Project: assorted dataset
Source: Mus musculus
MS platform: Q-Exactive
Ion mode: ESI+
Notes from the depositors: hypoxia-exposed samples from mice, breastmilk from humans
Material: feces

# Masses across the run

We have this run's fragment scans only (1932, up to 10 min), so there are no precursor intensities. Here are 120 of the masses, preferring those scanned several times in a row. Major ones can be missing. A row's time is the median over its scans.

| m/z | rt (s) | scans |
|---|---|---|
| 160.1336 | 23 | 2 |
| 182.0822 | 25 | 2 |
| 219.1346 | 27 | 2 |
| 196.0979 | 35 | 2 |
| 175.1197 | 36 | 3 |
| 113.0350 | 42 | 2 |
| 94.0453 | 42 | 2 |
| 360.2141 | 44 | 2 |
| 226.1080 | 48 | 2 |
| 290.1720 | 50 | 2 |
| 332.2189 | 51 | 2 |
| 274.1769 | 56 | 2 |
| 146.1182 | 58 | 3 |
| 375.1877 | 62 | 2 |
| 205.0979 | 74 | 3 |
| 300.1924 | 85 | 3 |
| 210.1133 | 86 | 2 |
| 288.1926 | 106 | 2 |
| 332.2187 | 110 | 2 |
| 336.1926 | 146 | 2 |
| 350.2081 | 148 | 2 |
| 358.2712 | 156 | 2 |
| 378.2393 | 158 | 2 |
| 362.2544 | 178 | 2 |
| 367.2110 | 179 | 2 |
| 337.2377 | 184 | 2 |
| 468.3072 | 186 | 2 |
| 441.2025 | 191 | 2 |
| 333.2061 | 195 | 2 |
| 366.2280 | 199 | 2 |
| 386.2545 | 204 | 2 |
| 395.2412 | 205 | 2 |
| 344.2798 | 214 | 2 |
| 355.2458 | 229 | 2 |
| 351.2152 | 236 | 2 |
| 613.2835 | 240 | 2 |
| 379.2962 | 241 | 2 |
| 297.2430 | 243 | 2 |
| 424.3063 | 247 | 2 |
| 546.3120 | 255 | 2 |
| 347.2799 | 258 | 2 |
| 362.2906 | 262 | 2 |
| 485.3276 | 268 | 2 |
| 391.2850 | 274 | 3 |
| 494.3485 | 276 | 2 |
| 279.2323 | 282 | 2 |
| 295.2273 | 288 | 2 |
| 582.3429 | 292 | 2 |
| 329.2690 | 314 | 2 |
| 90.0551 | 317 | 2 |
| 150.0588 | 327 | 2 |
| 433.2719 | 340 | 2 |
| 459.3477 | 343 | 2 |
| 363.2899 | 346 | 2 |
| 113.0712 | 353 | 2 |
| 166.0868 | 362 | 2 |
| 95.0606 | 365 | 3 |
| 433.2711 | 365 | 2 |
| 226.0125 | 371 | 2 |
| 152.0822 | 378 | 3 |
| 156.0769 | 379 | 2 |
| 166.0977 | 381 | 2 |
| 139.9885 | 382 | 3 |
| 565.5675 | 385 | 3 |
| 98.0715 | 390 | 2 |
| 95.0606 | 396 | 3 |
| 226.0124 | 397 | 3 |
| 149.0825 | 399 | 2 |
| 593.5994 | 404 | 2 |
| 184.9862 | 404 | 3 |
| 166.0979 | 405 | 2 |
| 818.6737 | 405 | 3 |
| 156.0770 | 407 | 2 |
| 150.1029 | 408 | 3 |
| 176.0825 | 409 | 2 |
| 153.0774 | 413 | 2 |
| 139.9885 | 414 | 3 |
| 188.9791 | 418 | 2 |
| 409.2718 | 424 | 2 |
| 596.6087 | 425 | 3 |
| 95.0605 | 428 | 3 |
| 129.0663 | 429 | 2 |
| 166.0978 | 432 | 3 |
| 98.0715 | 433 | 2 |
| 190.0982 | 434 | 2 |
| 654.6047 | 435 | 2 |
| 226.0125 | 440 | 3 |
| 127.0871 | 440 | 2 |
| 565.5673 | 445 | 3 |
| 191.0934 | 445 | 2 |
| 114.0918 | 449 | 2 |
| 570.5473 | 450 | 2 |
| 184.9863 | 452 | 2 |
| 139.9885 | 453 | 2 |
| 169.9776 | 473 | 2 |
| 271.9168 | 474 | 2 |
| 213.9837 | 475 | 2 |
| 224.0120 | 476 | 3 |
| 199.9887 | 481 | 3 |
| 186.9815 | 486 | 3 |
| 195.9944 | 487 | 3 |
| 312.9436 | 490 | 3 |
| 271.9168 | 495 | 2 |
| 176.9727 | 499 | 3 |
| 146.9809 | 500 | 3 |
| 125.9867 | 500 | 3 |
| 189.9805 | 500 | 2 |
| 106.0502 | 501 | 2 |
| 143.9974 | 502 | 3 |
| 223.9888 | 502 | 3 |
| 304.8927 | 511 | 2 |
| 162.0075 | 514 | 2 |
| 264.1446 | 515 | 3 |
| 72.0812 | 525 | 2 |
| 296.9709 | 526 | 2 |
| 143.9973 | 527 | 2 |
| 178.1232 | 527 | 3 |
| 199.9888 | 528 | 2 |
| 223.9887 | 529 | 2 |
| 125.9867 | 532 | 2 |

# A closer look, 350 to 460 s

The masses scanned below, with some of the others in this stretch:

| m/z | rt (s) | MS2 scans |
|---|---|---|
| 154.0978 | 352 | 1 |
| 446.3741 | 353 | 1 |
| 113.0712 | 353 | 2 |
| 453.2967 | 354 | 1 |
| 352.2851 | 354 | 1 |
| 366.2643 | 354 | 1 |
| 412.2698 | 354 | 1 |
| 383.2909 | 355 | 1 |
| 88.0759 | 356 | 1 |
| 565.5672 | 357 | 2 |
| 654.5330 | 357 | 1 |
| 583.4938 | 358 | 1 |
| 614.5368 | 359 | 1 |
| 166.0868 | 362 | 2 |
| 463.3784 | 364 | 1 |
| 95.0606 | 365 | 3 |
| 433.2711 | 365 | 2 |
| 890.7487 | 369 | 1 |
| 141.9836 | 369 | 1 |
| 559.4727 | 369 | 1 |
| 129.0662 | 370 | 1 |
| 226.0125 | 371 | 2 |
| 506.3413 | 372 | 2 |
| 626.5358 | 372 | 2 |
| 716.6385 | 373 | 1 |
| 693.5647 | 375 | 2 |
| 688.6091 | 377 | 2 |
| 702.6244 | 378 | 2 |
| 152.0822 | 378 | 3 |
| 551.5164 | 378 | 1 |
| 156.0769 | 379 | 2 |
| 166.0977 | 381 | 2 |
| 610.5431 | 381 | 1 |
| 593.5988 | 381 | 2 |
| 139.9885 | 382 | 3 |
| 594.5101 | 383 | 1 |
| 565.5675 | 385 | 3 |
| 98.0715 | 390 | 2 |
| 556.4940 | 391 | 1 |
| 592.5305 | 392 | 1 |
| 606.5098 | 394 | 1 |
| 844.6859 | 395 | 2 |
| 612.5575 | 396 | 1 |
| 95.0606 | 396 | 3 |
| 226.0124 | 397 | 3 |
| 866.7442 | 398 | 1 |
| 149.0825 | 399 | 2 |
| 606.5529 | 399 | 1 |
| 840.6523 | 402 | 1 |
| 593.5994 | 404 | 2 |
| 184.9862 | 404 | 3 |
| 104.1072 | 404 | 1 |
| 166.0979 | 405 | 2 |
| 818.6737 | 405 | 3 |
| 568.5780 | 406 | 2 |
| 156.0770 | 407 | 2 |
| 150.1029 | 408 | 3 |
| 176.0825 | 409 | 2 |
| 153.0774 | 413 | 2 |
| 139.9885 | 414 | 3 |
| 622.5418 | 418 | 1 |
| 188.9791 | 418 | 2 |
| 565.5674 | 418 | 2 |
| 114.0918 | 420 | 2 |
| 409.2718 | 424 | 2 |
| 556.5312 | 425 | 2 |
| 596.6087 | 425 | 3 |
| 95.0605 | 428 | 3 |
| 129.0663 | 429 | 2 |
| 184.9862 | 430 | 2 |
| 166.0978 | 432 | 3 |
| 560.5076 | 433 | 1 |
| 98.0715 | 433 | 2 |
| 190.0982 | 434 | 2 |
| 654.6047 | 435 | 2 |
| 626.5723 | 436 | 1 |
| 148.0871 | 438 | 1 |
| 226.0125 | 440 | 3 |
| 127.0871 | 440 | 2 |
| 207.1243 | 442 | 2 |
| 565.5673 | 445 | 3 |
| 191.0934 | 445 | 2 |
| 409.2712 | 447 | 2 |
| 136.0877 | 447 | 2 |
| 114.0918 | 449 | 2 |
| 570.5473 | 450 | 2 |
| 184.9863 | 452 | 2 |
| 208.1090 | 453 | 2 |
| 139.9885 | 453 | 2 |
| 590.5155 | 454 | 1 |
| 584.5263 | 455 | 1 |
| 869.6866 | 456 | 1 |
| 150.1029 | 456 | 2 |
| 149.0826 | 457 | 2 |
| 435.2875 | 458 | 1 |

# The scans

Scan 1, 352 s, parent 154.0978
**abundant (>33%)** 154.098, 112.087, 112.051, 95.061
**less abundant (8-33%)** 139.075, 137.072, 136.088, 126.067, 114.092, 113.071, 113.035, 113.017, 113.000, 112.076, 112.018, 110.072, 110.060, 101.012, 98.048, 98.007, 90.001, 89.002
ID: Ion formula C7H12N3O+; adduct and structure open.
Fragment ions:
154.098 precursor
139.075 C6H9N3O+•
137.072 C7H9N2O+
136.088 C7H10N3+
126.067 C5H8N3O+
114.092 C6H12NO+
113.071 C5H9N2O+
112.087 C5H10N3+
112.076 C6H10NO+
112.051 C4H6N3O+
110.072 C5H8N3+
110.060 C6H8NO+
95.061 C5H7N2+

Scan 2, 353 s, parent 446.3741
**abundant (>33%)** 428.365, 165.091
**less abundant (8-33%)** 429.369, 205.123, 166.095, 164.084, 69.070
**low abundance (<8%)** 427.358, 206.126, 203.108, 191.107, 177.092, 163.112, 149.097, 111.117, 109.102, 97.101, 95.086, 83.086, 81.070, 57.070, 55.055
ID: Formula C27H47N3O2 ([M+H]+), rings plus double bonds: 6. No structure assigned.
Fragment ions:
428.365 C27H46N3O+
205.123 C13H17O2+
177.092 C11H13O2+
165.091 C10H13O2+
164.084 C10H12O2+•
149.097 C10H13O+
83.086 C6H11+
69.070 C5H9+

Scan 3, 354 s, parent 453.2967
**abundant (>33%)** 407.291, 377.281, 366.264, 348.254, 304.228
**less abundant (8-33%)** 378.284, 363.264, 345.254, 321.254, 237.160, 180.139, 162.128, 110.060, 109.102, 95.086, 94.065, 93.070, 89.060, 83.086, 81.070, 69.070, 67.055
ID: Tentative composition C24H41N2O6+.
Fragment ions:
407.291 C23H39N2O4+
377.281 C22H37N2O3+
366.264 C21H36NO4+
363.264 C21H35N2O3+
348.254 C21H34NO3+
345.254 C21H33N2O2+
321.254 C19H33N2O2+
304.228 C19H30NO2+
237.160 C13H21N2O2+
180.139 C11H18NO+
162.128 C11H16N+
110.060 C6H8NO+
109.102 C8H13+
95.086 C7H11+
94.065 C6H8N+
93.070 C7H9+
83.086 C6H11+
81.070 C6H9+
69.070 C5H9+
67.055 C5H7+

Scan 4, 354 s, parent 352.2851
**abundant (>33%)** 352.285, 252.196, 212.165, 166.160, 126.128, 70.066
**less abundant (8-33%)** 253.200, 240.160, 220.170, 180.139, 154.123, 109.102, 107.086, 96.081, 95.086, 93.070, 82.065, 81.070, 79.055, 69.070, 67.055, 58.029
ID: Ion formula C21H38NO3+; adduct and structure open.
Fragment ions:
352.285 precursor
252.196 C15H26NO2+
240.160 C13H22NO3+
220.170 C14H22NO+
212.165 C12H22NO2+
180.139 C11H18NO+
166.160 C11H20N+
154.123 C9H16NO+
126.128 C8H16N+
109.102 C8H13+
107.086 C8H11+
96.081 C6H10N+
95.086 C7H11+
93.070 C7H9+
82.065 C5H8N+
81.070 C6H9+
79.055 C6H7+
70.066 C4H8N+
69.070 C5H9+
67.055 C5H7+
58.029 C2H4NO+

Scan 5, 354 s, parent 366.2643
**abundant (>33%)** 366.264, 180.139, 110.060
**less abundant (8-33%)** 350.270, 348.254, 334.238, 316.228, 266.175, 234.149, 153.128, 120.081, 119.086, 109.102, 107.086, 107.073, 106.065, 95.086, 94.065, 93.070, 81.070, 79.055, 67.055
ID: Ion formula C21H36NO4+; adduct and structure open.
Fragment ions:
366.264 precursor
348.254 C21H34NO3+
334.238 C20H32NO3+
316.228 C20H30NO2+
266.175 C15H24NO3+
234.149 C14H20NO2+
180.139 C11H18NO+
153.128 C10H17O+
120.081 C8H10N+
119.086 C9H11+
110.060 C6H8NO+
109.102 C8H13+
107.086 C8H11+
107.073 C7H9N+•
106.065 C7H8N+
95.086 C7H11+
94.065 C6H8N+
93.070 C7H9+
81.070 C6H9+
79.055 C6H7+
67.055 C5H7+

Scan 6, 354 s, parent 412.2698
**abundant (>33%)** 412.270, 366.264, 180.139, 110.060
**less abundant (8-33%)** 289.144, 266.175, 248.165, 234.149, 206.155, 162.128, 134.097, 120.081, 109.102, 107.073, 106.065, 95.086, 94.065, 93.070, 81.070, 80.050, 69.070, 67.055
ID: Tentative composition C22H38NO6+.
Fragment ions:
412.270 precursor
366.264 C21H36NO4+
266.175 C15H24NO3+
248.165 C15H22NO2+
234.149 C14H20NO2+
206.155 C13H20NO+
180.139 C11H18NO+
162.128 C11H16N+
134.097 C9H12N+
120.081 C8H10N+
110.060 C6H8NO+
109.102 C8H13+
107.073 C7H9N+•
106.065 C7H8N+
95.086 C7H11+
94.065 C6H8N+
93.070 C7H9+
81.070 C6H9+
80.050 C5H6N+
69.070 C5H9+
67.055 C5H7+

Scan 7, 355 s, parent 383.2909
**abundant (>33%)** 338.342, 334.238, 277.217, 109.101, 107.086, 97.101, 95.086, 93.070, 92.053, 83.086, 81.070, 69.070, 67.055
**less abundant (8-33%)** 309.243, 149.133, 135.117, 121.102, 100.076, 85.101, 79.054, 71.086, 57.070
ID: Tentative composition C21H39N2O4+. This ion alone may not settle the call.
Fragment ions:
334.238 C20H32NO3+
309.243 C19H33O3+
277.217 C18H29O2+
149.133 C11H17+
135.117 C10H15+
109.101 C8H13+
107.086 C8H11+
100.076 C5H10NO+
97.101 C7H13+
95.086 C7H11+
93.070 C7H9+
85.101 C6H13+
83.086 C6H11+
81.070 C6H9+
79.054 C6H7+
71.086 C5H11+
69.070 C5H9+
67.055 C5H7+
57.070 C4H9+

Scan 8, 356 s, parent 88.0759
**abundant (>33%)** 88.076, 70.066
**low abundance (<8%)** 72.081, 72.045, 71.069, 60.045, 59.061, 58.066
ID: C4H10NO+; most likely C4H9NO as [M+H]+. No structure assigned.
Fragment ions:
88.076 precursor
72.045 C3H6NO+
70.066 C4H8N+
Structure candidates for C4H9NO [M+H]+, most likely first:
4-Aminobutanal, NCCCC=O 0.10
other 0.90

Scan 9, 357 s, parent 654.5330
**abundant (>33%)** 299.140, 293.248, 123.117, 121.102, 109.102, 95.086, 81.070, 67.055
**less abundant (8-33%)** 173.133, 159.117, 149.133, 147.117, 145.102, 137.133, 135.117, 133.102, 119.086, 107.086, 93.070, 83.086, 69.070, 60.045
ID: Tentative composition C38H72NO7+.
Fragment ions:
293.248 C19H33O2+
173.133 C13H17+
159.117 C12H15+
149.133 C11H17+
147.117 C11H15+
145.102 C11H13+
137.133 C10H17+
135.117 C10H15+
133.102 C10H13+
123.117 C9H15+
119.086 C9H11+
109.102 C8H13+
107.086 C8H11+
95.086 C7H11+
93.070 C7H9+
83.086 C6H11+
81.070 C6H9+
69.070 C5H9+
67.055 C5H7+

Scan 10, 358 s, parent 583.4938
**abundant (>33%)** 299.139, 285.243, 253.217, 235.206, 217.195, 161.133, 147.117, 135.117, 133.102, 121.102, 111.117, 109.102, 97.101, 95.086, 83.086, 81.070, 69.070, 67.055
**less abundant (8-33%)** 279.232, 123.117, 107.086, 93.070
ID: Ion formula C35H67O6+; adduct and structure open. This ion alone may not settle the call.
Fragment ions:
285.243 C17H33O3+
279.232 C18H31O2+
253.217 C16H29O2+
235.206 C16H27O+
217.195 C16H25+
161.133 C12H17+
147.117 C11H15+
135.117 C10H15+
133.102 C10H13+
123.117 C9H15+
111.117 C8H15+
109.102 C8H13+
107.086 C8H11+
97.101 C7H13+
95.086 C7H11+
93.070 C7H9+
83.086 C6H11+
81.070 C6H9+
69.070 C5H9+
67.055 C5H7+

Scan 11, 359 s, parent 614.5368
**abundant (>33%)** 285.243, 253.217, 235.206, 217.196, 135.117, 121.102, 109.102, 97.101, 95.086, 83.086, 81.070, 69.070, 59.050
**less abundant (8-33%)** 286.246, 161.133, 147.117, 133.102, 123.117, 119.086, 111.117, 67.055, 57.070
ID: C36H72NO6+; most likely C36H68O6 as [M+NH4]+. No structure assigned.
Fragment ions:
285.243 C17H33O3+
253.217 C16H29O2+
235.206 C16H27O+
217.196 C16H25+
161.133 C12H17+
147.117 C11H15+
135.117 C10H15+
133.102 C10H13+
123.117 C9H15+
119.086 C9H11+
111.117 C8H15+
109.102 C8H13+
97.101 C7H13+
95.086 C7H11+
83.086 C6H11+
81.070 C6H9+
69.070 C5H9+
67.055 C5H7+
59.050 C3H7O+
57.070 C4H9+

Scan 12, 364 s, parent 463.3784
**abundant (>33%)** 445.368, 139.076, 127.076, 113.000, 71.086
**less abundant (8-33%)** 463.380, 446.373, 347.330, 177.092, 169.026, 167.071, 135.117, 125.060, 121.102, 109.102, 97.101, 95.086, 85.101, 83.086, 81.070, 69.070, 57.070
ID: C29H51O4+; most likely C29H50O4 as [M+H]+. No structure assigned.
Fragment ions:
463.380 precursor
445.368 C29H49O3+
177.092 C11H13O2+
167.071 C9H11O3+
139.076 C8H11O2+
135.117 C10H15+
127.076 C7H11O2+
125.060 C7H9O2+
109.102 C8H13+
97.101 C7H13+
95.086 C7H11+
85.101 C6H13+
83.086 C6H11+
81.070 C6H9+
71.086 C5H11+
69.070 C5H9+
57.070 C4H9+
Structure candidates for C29H50O4 [M+H]+, most likely first:
CC1=C(CCC(C)(O)CCCC(C)CCCC(C)CCCC(C)C)C(=O)C2(C)OC2(C)C1=O 0.08
CC1=C2CCC(C)(CCCC(C)CCCC(C)CCCC(C)C)OC23OC3(C)C(C)(O)C1=O 0.06
CC1=C(C)C(=O)C2(CCC(C)(O)CCCC(C)CCCC(C)CCCC(C)C)OC2(C)C1=O 0.05
Alpha-Tocospiro A, CC(=O)C1(O)C(C)=C(C)C(=O)C12CCC(C)(CCCC(C)CCCC(C)CCCC(C)C)O2 0.04
other 0.77

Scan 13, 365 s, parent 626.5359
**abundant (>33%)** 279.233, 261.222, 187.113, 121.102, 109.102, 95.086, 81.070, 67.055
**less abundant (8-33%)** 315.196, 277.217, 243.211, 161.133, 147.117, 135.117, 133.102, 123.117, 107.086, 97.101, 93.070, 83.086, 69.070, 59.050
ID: C37H72NO6+; most likely C37H68O6 as [M+NH4]+. No structure assigned.
Fragment ions:
315.196 C20H27O3+
279.233 C18H31O2+
277.217 C18H29O2+
261.222 C18H29O+
243.211 C18H27+
187.113 C13H15O+
161.133 C12H17+
147.117 C11H15+
135.117 C10H15+
133.102 C10H13+
123.117 C9H15+
109.102 C8H13+
107.086 C8H11+
97.101 C7H13+
95.086 C7H11+
93.070 C7H9+
83.086 C6H11+
81.070 C6H9+
69.070 C5H9+
67.055 C5H7+
59.050 C3H7O+
Structure candidates for C37H68O6 [M+NH4]+, most likely first:
CCCCCCC(O)CC=CCCCCCCCC(=O)OCOC(=O)CCCCCCCC=CCC(O)CCCCCC 0.09
CCCCCC=CCC(O)CCCCCCCCC(=O)OCOC(=O)CCCCCCCCC(O)CC=CCCCCC 0.05
other 0.86

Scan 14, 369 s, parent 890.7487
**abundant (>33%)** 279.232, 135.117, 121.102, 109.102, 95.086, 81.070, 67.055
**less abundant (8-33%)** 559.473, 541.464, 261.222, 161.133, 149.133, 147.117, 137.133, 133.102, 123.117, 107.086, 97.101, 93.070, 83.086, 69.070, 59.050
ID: By mass alone: 161.133 C12H17+, 149.133 C11H17+, 147.117 C11H15+, 137.133 C10H17+, 135.117 C10H15+, 133.102 C10H13+, 123.117 C9H15+, 109.102 C8H13+, 107.086 C8H11+, 97.101 C7H13+, 95.086 C7H11+, 93.070 C7H9+, 83.086 C6H11+, 81.070 C6H9+, 69.070 C5H9+, 67.055 C5H7+, 59.050 C3H7O+. No formula scored well. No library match.

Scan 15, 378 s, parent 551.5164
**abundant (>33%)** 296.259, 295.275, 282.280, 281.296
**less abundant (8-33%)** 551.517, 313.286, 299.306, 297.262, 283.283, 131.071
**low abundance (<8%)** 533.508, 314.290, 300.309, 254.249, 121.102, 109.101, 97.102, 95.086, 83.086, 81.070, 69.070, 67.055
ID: Tentative composition C34H67N2O3+.
Fragment ions:
551.517 precursor
313.286 C18H37N2O2+
299.306 C18H39N2O+
296.259 C18H34NO2+
295.275 C18H35N2O+
282.280 C18H36NO+
281.296 C18H37N2+
131.071 C6H11O3+
95.086 C7H11+
81.070 C6H9+

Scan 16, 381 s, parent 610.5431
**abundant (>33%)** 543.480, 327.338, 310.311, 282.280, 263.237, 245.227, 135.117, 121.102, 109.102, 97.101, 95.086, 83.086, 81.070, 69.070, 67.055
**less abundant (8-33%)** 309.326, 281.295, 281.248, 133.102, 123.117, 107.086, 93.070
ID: Ranked ion formulas (unconfirmed): C37H72NO5+ 0.63. Top candidate: [M+NH4]+ of C37H68O5. If C37H72NO5+: fragment formulas: 543.480 C36H63O3+, 310.311 C20H40NO+, 282.280 C18H36NO+, 281.248 C18H33O2+, 263.237 C18H31O+, 245.227 C18H29+, 135.117 C10H15+, 133.102 C10H13+, 123.117 C9H15+, 109.102 C8H13+, 107.086 C8H11+, 97.101 C7H13+, 95.086 C7H11+, 93.070 C7H9+, 83.086 C6H11+, 81.070 C6H9+, 69.070 C5H9+, 67.055 C5H7+. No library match.

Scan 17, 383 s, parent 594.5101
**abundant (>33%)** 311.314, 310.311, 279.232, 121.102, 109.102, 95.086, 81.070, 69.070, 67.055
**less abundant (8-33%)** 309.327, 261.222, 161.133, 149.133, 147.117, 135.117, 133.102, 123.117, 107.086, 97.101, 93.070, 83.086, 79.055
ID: Ion formula C36H68NO5+; adduct and structure open.
Fragment ions:
310.311 C20H40NO+
279.232 C18H31O2+
261.222 C18H29O+
161.133 C12H17+
149.133 C11H17+
147.117 C11H15+
135.117 C10H15+
133.102 C10H13+
123.117 C9H15+
109.102 C8H13+
107.086 C8H11+
97.101 C7H13+
95.086 C7H11+
93.070 C7H9+
83.086 C6H11+
81.070 C6H9+
79.055 C6H7+
69.070 C5H9+
67.055 C5H7+

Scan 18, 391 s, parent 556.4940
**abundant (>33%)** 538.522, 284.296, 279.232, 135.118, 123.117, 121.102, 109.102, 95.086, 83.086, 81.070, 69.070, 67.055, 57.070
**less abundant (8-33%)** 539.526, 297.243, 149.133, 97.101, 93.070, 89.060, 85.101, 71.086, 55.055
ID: Tentative composition C33H66NO5+.
Fragment ions:
297.243 C18H33O3+
284.296 C18H38NO+
279.232 C18H31O2+
149.133 C11H17+
135.118 C10H15+
123.117 C9H15+
109.102 C8H13+
97.101 C7H13+
95.086 C7H11+
93.070 C7H9+
85.101 C6H13+
83.086 C6H11+
81.070 C6H9+
71.086 C5H11+
69.070 C5H9+
67.055 C5H7+
57.070 C4H9+
55.055 C4H7+

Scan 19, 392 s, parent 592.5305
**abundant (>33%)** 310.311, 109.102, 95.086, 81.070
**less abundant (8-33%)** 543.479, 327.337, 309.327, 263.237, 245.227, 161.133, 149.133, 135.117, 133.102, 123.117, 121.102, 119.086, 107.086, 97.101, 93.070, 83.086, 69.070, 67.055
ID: Ion formula C37H70NO4+; adduct and structure open. Class: Fatty Acyls.
Fragment ions:
543.479 C36H63O3+
310.311 C20H40NO+
263.237 C18H31O+
245.227 C18H29+
161.133 C12H17+
149.133 C11H17+
135.117 C10H15+
133.102 C10H13+
123.117 C9H15+
119.086 C9H11+
109.102 C8H13+
107.086 C8H11+
97.101 C7H13+
95.086 C7H11+
93.070 C7H9+
83.086 C6H11+
81.070 C6H9+
69.070 C5H9+
67.055 C5H7+

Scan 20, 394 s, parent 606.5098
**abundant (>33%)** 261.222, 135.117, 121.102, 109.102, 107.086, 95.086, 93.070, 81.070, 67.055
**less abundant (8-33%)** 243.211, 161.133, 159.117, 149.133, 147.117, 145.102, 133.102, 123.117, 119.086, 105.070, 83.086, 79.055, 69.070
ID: C37H68NO5+; most likely C37H64O5 as [M+NH4]+. No structure assigned.
Fragment ions:
261.222 C18H29O+
243.211 C18H27+
161.133 C12H17+
159.117 C12H15+
149.133 C11H17+
147.117 C11H15+
145.102 C11H13+
135.117 C10H15+
133.102 C10H13+
123.117 C9H15+
119.086 C9H11+
109.102 C8H13+
107.086 C8H11+
105.070 C8H9+
95.086 C7H11+
93.070 C7H9+
83.086 C6H11+
81.070 C6H9+
79.055 C6H7+
69.070 C5H9+
67.055 C5H7+

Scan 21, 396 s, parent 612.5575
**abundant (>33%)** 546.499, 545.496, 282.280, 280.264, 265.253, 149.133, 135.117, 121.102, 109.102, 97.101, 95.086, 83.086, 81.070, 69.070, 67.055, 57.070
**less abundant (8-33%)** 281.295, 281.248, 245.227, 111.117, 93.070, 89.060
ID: Tentative composition C37H74NO5+.
Fragment ions:
545.496 C36H65O3+
282.280 C18H36NO+
281.248 C18H33O2+
280.264 C18H34NO+
265.253 C18H33O+
245.227 C18H29+
149.133 C11H17+
135.117 C10H15+
111.117 C8H15+
109.102 C8H13+
97.101 C7H13+
95.086 C7H11+
93.070 C7H9+
83.086 C6H11+
81.070 C6H9+
69.070 C5H9+
67.055 C5H7+
57.070 C4H9+

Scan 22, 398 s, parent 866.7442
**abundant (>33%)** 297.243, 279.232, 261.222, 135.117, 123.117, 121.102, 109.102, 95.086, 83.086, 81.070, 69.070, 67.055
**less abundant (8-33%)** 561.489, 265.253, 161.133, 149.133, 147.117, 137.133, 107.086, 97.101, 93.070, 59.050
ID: By mass alone: 161.133 C12H17+, 149.133 C11H17+, 147.117 C11H15+, 137.133 C10H17+, 135.117 C10H15+, 123.117 C9H15+, 109.102 C8H13+, 107.086 C8H11+, 97.101 C7H13+, 95.086 C7H11+, 93.070 C7H9+, 83.086 C6H11+, 81.070 C6H9+, 69.070 C5H9+, 67.055 C5H7+, 59.050 C3H7O+. No formula scored well. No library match.

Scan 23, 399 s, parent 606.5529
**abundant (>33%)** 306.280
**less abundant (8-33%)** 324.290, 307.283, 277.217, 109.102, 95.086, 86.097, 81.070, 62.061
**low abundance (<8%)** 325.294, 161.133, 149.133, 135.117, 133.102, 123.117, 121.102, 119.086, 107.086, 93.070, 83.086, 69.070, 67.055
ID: By mass alone: 135.117 C10H15+, 133.102 C10H13+, 109.102 C8H13+, 107.086 C8H11+, 95.086 C7H11+, 93.070 C7H9+, 86.097 C5H12N+, 83.086 C6H11+, 81.070 C6H9+, 69.070 C5H9+, 67.055 C5H7+, 62.061 C2H8NO+. No formula scored well. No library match.

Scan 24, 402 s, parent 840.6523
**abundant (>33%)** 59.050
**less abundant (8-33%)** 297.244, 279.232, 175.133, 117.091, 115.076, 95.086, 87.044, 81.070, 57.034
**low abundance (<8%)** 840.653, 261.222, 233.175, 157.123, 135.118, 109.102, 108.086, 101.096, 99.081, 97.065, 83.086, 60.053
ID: Probably HexCer 40:0;O4, C46H91NO10, as [M+Na]+. This ion alone may not settle the call.
Fragment ions:
840.653 precursor
297.244 C18H33O3+
279.232 C18H31O2+
261.222 C18H29O+
233.175 C12H25O4+
175.133 C9H19O3+
157.123 C9H17O2+
135.118 C10H15+
117.091 C6H13O2+
115.076 C6H11O2+
109.102 C8H13+
101.096 C6H13O+
99.081 C6H11O+
97.065 C6H9O+
95.086 C7H11+
87.044 C4H7O2+
83.086 C6H11+
81.070 C6H9+
59.050 C3H7O+
57.034 C3H5O+

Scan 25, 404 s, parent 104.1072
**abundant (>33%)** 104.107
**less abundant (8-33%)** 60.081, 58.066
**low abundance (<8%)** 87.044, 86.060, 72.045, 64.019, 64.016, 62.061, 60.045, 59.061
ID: Ion formula C5H14NO+; adduct and structure open. Class: Organonitrogen compounds. May be an in-source fragment.
Fragment ions:
104.107 precursor
62.061 C2H8NO+
60.081 C3H10N+
60.045 C2H6NO+
58.066 C3H8N+

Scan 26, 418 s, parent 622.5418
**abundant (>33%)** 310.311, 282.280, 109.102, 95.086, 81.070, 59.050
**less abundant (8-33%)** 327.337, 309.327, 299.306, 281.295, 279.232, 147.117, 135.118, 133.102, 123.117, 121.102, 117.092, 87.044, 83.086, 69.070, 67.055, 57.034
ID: Tentative composition C38H72NO5+. This scan alone may not settle the call.
Fragment ions:
310.311 C20H40NO+
282.280 C18H36NO+
279.232 C18H31O2+
147.117 C11H15+
135.118 C10H15+
133.102 C10H13+
123.117 C9H15+
117.092 C6H13O2+
109.102 C8H13+
95.086 C7H11+
87.044 C4H7O2+
83.086 C6H11+
81.070 C6H9+
69.070 C5H9+
67.055 C5H7+
59.050 C3H7O+
57.034 C3H5O+

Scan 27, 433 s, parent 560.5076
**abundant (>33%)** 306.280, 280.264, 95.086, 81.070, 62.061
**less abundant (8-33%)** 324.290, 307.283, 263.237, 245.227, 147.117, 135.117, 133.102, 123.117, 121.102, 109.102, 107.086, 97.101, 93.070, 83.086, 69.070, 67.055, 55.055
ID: Tentative composition C36H66NO3+.
Fragment ions:
324.290 C20H38NO2+
306.280 C20H36NO+
280.264 C18H34NO+
263.237 C18H31O+
245.227 C18H29+
147.117 C11H15+
135.117 C10H15+
133.102 C10H13+
123.117 C9H15+
109.102 C8H13+
107.086 C8H11+
97.101 C7H13+
95.086 C7H11+
93.070 C7H9+
83.086 C6H11+
81.070 C6H9+
69.070 C5H9+
67.055 C5H7+
62.061 C2H8NO+
55.055 C4H7+

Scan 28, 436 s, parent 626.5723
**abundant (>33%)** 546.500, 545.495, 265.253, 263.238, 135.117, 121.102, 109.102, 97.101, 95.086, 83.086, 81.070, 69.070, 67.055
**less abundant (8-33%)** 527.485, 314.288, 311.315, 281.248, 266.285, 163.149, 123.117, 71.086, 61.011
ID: Ion formula C38H76NO5+; adduct and structure open.
Fragment ions:
545.495 C36H65O3+
527.485 C36H63O2+
281.248 C18H33O2+
266.285 C18H36N+
265.253 C18H33O+
263.238 C18H31O+
163.149 C12H19+
135.117 C10H15+
123.117 C9H15+
109.102 C8H13+
97.101 C7H13+
95.086 C7H11+
83.086 C6H11+
81.070 C6H9+
71.086 C5H11+
69.070 C5H9+
67.055 C5H7+

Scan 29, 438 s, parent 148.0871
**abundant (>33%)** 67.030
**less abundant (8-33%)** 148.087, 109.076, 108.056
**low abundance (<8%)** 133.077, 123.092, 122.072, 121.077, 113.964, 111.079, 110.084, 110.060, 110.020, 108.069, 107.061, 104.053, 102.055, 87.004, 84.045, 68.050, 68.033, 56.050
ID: Ion formula C8H10N3+; adduct and structure open.
Fragment ions:
148.087 precursor
109.076 C6H9N2+
108.056 C5H6N3+
67.030 C3H3N2+
56.050 C3H6N+

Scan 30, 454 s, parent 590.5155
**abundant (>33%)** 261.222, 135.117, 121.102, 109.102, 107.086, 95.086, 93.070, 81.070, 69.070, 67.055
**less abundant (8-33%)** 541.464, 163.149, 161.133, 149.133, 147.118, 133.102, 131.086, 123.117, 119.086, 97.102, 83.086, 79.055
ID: C37H68NO4+; most likely C37H64O4 as [M+NH4]+. No structure assigned.
Fragment ions:
541.464 C36H61O3+
261.222 C18H29O+
163.149 C12H19+
161.133 C12H17+
149.133 C11H17+
147.118 C11H15+
135.117 C10H15+
133.102 C10H13+
131.086 C10H11+
123.117 C9H15+
119.086 C9H11+
109.102 C8H13+
107.086 C8H11+
97.102 C7H13+
95.086 C7H11+
93.070 C7H9+
83.086 C6H11+
81.070 C6H9+
79.055 C6H7+
69.070 C5H9+
67.055 C5H7+

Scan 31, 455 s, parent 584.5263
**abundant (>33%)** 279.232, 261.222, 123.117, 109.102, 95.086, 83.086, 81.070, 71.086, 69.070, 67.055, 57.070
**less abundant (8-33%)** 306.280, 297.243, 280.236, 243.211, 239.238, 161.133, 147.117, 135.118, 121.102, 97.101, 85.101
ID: Ion formula C35H70NO5+; adduct and structure open.
Fragment ions:
306.280 C20H36NO+
297.243 C18H33O3+
279.232 C18H31O2+
261.222 C18H29O+
243.211 C18H27+
239.238 C16H31O+
161.133 C12H17+
147.117 C11H15+
135.118 C10H15+
123.117 C9H15+
109.102 C8H13+
97.101 C7H13+
95.086 C7H11+
85.101 C6H13+
83.086 C6H11+
81.070 C6H9+
71.086 C5H11+
69.070 C5H9+
67.055 C5H7+
57.070 C4H9+

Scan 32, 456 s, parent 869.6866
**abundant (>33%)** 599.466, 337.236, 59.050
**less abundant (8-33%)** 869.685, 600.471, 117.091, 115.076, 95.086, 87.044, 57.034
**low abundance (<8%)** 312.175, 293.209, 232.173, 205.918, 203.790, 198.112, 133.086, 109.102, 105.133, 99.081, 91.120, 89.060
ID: By mass alone: 133.086 C6H13O3+, 117.091 C6H13O2+, 115.076 C6H11O2+, 109.102 C8H13+, 99.081 C6H11O+, 95.086 C7H11+, 89.060 C4H9O2+, 87.044 C4H7O2+, 59.050 C3H7O+, 57.034 C3H5O+. No formula scored well. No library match.

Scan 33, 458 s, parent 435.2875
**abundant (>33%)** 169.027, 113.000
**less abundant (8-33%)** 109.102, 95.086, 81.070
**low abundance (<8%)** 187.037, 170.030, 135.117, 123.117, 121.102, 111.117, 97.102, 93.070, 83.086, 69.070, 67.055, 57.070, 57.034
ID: C22H44O6P+; most likely C22H43O6P as [M+H]+. No structure assigned.
Fragment ions:
187.037 C4H12O6P+
169.027 C4H10O5P+
123.117 C9H15+
113.000 CH6O4P+
111.117 C8H15+
109.102 C8H13+
97.102 C7H13+
95.086 C7H11+
83.086 C6H11+
81.070 C6H9+
69.070 C5H9+
67.055 C5H7+
57.034 C3H5O+
Structure candidates for C22H43O6P [M+H]+, most likely first:
CCCCCCCCC=CCCCCCCC=COCC(O)COP(=O)(O)OC (in silico) 0.15
other 0.85

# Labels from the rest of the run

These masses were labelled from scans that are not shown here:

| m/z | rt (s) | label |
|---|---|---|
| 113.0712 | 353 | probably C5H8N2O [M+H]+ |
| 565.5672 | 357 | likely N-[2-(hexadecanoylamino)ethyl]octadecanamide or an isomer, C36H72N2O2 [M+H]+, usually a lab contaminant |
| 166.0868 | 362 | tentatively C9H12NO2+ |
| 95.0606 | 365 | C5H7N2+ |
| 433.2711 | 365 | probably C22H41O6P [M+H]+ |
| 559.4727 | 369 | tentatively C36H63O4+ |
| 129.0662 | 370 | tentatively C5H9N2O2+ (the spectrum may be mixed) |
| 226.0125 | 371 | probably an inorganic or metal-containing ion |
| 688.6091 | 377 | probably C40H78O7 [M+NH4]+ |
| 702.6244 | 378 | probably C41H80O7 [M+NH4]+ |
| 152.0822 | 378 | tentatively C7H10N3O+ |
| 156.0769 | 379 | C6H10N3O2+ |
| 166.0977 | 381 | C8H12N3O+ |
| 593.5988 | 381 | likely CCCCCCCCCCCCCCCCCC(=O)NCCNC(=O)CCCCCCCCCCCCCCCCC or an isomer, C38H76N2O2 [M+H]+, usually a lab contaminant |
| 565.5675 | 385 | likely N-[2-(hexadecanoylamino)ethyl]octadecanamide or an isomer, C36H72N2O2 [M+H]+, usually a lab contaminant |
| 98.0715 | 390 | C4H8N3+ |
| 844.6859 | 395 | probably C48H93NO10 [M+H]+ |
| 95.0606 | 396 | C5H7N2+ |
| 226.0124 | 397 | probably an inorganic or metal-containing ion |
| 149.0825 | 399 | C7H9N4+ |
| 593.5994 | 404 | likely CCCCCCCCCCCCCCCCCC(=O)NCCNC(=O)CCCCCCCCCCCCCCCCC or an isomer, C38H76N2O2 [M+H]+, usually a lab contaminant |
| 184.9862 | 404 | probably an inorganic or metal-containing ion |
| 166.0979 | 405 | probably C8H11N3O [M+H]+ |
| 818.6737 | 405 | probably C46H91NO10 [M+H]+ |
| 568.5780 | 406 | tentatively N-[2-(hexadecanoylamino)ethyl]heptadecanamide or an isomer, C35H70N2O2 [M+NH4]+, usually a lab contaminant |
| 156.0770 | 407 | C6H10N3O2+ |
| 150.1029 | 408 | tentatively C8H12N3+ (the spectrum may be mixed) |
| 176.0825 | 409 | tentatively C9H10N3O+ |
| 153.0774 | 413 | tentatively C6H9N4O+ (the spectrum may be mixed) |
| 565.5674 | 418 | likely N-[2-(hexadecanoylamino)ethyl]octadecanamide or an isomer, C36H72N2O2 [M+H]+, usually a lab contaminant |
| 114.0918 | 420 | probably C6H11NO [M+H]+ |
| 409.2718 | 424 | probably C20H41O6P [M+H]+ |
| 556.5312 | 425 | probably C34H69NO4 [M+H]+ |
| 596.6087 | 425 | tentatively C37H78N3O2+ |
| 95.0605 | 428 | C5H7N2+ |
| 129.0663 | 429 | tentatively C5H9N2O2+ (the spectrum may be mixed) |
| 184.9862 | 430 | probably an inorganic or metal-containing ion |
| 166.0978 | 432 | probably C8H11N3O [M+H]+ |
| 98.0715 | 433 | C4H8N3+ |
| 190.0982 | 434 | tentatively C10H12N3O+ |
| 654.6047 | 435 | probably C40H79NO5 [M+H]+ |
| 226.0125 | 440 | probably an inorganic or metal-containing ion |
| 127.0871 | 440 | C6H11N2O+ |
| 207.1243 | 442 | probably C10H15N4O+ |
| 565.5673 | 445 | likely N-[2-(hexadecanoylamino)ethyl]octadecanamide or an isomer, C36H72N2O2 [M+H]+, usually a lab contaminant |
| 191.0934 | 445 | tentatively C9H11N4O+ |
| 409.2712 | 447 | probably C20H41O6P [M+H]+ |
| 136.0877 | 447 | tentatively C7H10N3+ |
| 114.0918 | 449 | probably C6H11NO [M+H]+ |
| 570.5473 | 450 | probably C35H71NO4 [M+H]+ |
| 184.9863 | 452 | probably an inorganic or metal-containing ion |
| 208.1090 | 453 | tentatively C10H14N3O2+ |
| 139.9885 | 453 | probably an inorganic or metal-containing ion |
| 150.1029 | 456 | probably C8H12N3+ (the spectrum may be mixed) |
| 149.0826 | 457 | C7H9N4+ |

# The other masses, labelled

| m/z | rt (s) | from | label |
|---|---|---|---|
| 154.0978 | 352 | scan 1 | C7H12N3O+ |
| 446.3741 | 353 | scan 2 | probably C27H47N3O2 [M+H]+ |
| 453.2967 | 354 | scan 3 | tentatively C24H41N2O6+ |
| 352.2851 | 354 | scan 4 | C21H38NO3+ |
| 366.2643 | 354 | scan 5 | C21H36NO4+ |
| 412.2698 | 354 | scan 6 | tentatively C22H38NO6+ |
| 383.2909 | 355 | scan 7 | tentatively C21H39N2O4+ |
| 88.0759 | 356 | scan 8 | probably C4H9NO [M+H]+ |
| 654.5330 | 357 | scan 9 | tentatively C38H72NO7+ |
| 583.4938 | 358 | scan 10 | probably C35H67O6+ |
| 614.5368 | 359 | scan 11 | probably C36H68O6 [M+NH4]+ |
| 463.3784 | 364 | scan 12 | probably C29H50O4 [M+H]+ |
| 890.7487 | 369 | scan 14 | unlabelled |
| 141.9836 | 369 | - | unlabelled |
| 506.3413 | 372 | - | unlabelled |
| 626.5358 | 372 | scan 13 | probably C37H68O6 [M+NH4]+ |
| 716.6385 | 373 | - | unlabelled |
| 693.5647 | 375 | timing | probably [M+Na]+ of the molecule that gives 688.6091 (C40H78O7) |
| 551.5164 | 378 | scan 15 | tentatively C34H67N2O3+ |
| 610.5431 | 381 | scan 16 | unlabelled |
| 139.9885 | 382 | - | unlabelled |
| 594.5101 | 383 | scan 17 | C36H68NO5+ |
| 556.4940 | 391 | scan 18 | tentatively C33H66NO5+ |
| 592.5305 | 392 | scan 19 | C37H70NO4+ |
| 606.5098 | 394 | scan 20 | probably C37H64O5 [M+NH4]+ |
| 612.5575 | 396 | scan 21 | tentatively C37H74NO5+ |
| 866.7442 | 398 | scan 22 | unlabelled |
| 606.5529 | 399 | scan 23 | unlabelled |
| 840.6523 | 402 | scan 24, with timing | probably [M+Na]+ of the molecule that gives 818.6737 (C46H91NO10) |
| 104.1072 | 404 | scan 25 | C5H14NO+ |
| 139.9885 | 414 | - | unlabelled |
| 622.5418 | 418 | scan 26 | tentatively C38H72NO5+ |
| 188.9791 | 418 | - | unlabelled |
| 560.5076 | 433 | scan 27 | tentatively C36H66NO3+ |
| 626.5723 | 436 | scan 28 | C38H76NO5+ |
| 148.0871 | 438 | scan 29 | C8H10N3+ |
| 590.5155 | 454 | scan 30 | probably C37H64O4 [M+NH4]+ |
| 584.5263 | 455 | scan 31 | C35H70NO5+ |
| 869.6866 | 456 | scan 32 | unlabelled |
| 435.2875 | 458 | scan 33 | probably C22H43O6P [M+H]+ |

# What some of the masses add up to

- At 377 s, 2 masses probably come from one molecule, C40H78O7: 688.6091 [M+NH4]+ and 693.5647 [M+Na]+.
- At 405 s, 2 masses probably come from one molecule, C46H91NO10: 818.6737 [M+H]+ and 840.6523 [M+Na]+.